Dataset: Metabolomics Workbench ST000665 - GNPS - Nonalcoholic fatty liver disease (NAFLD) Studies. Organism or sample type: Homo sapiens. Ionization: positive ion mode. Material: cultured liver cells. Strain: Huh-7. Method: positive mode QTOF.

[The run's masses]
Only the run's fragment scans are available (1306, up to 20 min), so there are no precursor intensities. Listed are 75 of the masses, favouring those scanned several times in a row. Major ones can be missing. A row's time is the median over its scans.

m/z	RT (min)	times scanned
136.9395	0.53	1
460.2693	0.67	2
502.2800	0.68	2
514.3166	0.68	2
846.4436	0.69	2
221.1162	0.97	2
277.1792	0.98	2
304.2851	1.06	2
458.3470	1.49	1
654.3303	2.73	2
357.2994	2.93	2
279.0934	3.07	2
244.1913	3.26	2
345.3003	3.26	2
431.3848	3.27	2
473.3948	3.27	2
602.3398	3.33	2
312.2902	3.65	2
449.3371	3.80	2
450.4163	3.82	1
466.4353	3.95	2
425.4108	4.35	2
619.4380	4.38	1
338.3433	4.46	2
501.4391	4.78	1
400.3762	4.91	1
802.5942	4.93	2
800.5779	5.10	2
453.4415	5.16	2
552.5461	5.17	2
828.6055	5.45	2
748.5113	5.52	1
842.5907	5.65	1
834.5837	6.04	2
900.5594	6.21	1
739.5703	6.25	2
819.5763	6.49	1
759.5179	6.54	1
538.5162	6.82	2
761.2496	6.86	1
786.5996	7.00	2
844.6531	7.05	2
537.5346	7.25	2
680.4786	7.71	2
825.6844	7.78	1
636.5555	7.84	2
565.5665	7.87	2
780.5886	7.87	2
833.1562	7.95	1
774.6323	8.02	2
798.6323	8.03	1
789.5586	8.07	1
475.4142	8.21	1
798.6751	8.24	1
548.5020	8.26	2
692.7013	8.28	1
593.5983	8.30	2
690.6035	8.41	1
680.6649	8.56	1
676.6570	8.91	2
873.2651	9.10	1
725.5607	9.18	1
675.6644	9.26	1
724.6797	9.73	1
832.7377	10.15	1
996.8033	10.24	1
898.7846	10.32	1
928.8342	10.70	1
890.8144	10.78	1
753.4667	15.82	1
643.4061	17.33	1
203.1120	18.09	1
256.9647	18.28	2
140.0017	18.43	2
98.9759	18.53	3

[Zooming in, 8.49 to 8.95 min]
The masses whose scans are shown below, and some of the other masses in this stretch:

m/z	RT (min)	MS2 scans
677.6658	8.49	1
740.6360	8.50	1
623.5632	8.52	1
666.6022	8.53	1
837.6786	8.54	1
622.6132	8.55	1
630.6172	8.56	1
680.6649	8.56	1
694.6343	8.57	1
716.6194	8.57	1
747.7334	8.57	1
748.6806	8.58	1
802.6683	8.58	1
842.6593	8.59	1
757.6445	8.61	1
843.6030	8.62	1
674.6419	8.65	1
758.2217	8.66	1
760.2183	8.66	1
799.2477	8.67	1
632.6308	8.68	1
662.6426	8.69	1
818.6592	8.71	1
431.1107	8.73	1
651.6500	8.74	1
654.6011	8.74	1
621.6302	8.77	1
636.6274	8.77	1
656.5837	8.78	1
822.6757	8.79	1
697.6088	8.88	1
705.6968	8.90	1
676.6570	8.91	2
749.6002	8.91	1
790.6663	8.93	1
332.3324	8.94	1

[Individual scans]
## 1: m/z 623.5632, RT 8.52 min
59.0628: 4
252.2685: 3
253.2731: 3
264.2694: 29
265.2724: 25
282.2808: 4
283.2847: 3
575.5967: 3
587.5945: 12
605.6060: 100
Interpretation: Tentative composition C39H75O5+. Much of the strong signal is not assigned to this ion.

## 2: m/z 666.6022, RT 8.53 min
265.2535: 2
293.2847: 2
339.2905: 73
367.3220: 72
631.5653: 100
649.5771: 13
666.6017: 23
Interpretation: Lipid: DG 18:1_20:1 (C41H76O5, [M+NH4]+). Chain lengths come from the fragments; sn-positions and double-bond positions are open.
Peak assignments:
- 339.2905 C21H39O3+
- 367.3220 C23H43O3+
- 631.5653 C41H75O4+ (loss of H2O + NH3)
- 649.5771 C41H77O5+ (loss of NH3)
- 666.6017 precursor

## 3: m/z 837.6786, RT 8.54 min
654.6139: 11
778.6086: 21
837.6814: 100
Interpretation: Lipid SM 42:1;O2 (C47H95N2O6P, [M+Na]+); chains and positions are not fixed. (p = 0.94).
Peak assignments:
- 778.6086 C44H86NNaO6P+ (loss of C3H9N)
- 837.6814 precursor

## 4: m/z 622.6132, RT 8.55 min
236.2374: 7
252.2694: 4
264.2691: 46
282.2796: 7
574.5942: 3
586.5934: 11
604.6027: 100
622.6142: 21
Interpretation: Cer 18:1;O2/22:0, C40H79NO3, [M+H]+; ceramide by its class-specific fragments. Double-bond positions are not determined.
Peak assignments:
- 236.2374 C16H30N+
- 264.2691 C18H34N+
- 282.2796 C18H36NO+
- 586.5934 C40H76NO+ (loss of 2 H2O)
- 604.6027 C40H78NO2+ (loss of H2O)
- 622.6142 precursor

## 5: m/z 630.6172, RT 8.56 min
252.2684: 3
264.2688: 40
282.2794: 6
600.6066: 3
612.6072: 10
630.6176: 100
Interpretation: Ion formula C42H80NO2+; adduct and structure open. (p = 1.00). Likely class: Sphingolipids.
Peak assignments:
- 252.2684 C17H34N+
- 264.2688 C18H34N+
- 282.2794 C18H36NO+
- 600.6066 C41H78NO+ (loss of CH2O)
- 612.6072 C42H78NO+ (loss of H2O)
- 630.6176 precursor

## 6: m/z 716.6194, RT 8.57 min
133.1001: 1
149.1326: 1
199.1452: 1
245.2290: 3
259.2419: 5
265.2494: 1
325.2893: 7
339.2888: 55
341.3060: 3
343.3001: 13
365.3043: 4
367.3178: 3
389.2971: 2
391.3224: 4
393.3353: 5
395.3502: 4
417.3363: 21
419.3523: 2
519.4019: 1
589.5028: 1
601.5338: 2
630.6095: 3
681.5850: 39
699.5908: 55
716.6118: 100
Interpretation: Fragments are those of a diacylglycerol. Mass fits DG 18:1_24:4, C45H78O5, as [M+NH4]+.
Peak assignments:
- 259.2419 C19H31+
- 325.2893 C24H37+
- 339.2888 C21H39O3+
- 341.3060 C21H41O3+
- 343.3001 C24H39O+
- 365.3043 C23H41O3+
- 391.3224 C25H43O3+
- 393.3353 C25H45O3+
- 395.3502 C25H47O3+
- 417.3363 C27H45O3+
- 601.5338 C43H69O+
- 681.5850 C45H77O4+ (loss of H2O + NH3)
- 699.5908 C45H79O5+ (loss of NH3)
- 716.6118 precursor

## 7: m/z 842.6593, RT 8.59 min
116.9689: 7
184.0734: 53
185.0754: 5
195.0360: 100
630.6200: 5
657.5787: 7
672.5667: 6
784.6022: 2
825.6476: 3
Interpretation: Level 3: PC 40:2 | C48H92NO8P | [M+H]+. Sum composition; the individual chains are not resolved.
Peak assignments:
- 184.0734 C5H15NO4P+
- 630.6200 C42H80NO2+
- 657.5787 C43H77O4+
- 672.5667 C39H79NO5P+

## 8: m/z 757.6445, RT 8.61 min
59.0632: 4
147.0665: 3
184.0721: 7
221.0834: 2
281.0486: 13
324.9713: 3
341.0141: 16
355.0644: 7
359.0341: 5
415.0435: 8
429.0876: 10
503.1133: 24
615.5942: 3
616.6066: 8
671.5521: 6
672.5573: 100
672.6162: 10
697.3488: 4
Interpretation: Ion formula C47H85N2O5+; adduct and structure open. This ion alone may not settle the call. (p = 0.96).
Peak assignments:
- 616.6066 C41H78NO2+
- 672.5573 C42H74NO5+ (loss of C5H11N)
- 672.6162 C43H80N2O3+•

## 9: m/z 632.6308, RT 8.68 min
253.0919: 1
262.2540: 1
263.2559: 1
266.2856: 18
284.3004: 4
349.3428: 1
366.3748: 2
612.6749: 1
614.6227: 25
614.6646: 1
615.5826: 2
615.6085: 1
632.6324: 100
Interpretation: Ion formula C42H82NO2+; adduct and structure open. (p = 1.00).
Peak assignments:
- 266.2856 C18H36N+
- 366.3748 C24H48NO+
- 614.6227 C42H80NO+ (loss of H2O)
- 632.6324 precursor

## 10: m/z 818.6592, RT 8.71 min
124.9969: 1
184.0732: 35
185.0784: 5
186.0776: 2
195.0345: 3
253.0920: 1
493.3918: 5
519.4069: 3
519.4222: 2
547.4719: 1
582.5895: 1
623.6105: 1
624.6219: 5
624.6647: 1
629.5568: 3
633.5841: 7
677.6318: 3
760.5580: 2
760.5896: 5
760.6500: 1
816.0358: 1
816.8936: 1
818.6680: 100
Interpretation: Level 3: PC 38:0 | C46H92NO8P | [M+H]+.
Peak assignments:
- 184.0732 C5H15NO4P+
- 633.5841 C41H77O4+
- 760.5896 C42H83NO8P+ (loss of C4H10)
- 818.6680 precursor

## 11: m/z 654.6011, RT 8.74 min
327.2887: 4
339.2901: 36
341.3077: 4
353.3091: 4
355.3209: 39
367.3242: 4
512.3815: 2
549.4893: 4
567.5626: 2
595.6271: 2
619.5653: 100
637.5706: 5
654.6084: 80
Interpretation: The fragments point to diacylglycerol: DG 18:1_19:0, C40H76O5, [M+NH4]+.
Peak assignments:
- 339.2901 C21H39O3+
- 355.3209 C22H43O3+
- 619.5653 C40H75O4+ (loss of H2O + NH3)
- 654.6084 precursor

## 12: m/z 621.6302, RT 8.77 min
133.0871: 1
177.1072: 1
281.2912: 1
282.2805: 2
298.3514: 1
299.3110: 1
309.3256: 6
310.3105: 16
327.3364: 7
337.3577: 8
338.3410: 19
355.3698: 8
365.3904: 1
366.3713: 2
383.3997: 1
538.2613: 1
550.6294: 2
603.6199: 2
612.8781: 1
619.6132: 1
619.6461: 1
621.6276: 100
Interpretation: C40H81N2O2+; most likely C40H80N2O2 as [M+H]+. No structure assigned. (p = 0.99).
Ranked candidates for C40H80N2O2 [M+H]+:
- CCCCCCCCCCCCCCCCCCCC(=O)NCCNC(=O)CCCCCCCCCCCCCCCCC (in silico), p=0.21
- not listed, p=0.79
Peak assignments:
- 282.2805 C18H36NO+
- 309.3256 C20H41N2+
- 310.3105 C20H40NO+
- 327.3364 C20H43N2O+
- 337.3577 C22H45N2+
- 338.3410 C22H44NO+
- 355.3698 C22H47N2O+
- 366.3713 C24H48NO+
- 383.3997 C24H51N2O+
- 550.6294 C38H80N+ (loss of C2HNO2)
- 603.6199 C40H79N2O+ (loss of H2O)
- 621.6276 precursor

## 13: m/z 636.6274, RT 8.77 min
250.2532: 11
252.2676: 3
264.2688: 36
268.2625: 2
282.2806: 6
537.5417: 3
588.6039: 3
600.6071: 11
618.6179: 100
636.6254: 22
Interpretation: Fragments are those of a ceramide. Mass fits Cer 18:1;O2/23:0, C41H81NO3, as [M+H]+. Double-bond positions are not determined.
Peak assignments:
- 250.2532 C17H32N+
- 264.2688 C18H34N+
- 282.2806 C18H36NO+
- 600.6071 C41H78NO+ (loss of 2 H2O)
- 618.6179 C41H80NO2+ (loss of H2O)
- 636.6254 precursor

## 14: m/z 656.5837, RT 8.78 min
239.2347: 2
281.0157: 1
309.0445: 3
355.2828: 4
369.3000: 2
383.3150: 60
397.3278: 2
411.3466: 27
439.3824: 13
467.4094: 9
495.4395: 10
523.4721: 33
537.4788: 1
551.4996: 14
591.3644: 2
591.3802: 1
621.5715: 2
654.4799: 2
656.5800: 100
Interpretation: Lipid: TG 36:0 (C39H74O6, [M+NH4]+). Only the total of carbons and double bonds is known.
Peak assignments:
- 355.2828 C21H39O4+
- 383.3150 C23H43O4+
- 411.3466 C25H47O4+
- 467.4094 C29H55O4+
- 495.4395 C31H59O4+
- 523.4721 C33H63O4+
- 656.5800 precursor

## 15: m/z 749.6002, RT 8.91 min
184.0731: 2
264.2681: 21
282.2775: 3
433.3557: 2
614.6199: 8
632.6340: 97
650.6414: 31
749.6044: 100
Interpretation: Tentative composition C47H82NaO5+. This ion alone may not settle the call.

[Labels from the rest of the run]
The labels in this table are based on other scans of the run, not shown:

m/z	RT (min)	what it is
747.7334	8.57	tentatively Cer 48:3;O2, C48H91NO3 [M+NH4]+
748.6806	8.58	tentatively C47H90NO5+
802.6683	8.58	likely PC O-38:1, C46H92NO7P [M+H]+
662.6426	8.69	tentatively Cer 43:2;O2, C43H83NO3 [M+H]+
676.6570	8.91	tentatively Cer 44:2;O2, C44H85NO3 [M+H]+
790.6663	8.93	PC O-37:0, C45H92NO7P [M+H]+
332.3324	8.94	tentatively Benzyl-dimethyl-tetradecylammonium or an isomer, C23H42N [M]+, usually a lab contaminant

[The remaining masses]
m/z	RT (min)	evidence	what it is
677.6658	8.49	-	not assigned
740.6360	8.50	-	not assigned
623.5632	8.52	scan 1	tentatively C39H75O5+ (the spectrum may be mixed)
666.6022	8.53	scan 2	DG 18:1_20:1, C41H76O5 [M+NH4]+
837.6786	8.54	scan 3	SM 42:1;O2, C47H95N2O6P [M+Na]+
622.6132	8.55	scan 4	Cer 18:1;O2/22:0, C40H79NO3 [M+H]+
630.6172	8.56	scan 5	C42H80NO2+
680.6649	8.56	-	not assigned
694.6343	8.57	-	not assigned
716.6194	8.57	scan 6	DG 18:1_24:4, C45H78O5 [M+NH4]+
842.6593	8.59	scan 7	PC 40:2, C48H92NO8P [M+H]+
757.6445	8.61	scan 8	probably C47H85N2O5+
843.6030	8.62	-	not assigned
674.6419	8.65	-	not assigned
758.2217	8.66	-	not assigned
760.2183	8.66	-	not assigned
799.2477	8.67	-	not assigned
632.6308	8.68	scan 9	C42H82NO2+
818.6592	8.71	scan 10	PC 38:0, C46H92NO8P [M+H]+
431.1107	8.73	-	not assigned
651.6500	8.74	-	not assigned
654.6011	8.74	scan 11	DG 18:1_19:0, C40H76O5 [M+NH4]+
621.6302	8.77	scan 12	probably C40H80N2O2 [M+H]+
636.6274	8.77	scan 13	Cer 18:1;O2/23:0, C41H81NO3 [M+H]+
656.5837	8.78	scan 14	TG 36:0, C39H74O6 [M+NH4]+
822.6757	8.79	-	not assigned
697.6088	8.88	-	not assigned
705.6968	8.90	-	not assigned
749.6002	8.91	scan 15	tentatively C47H82NaO5+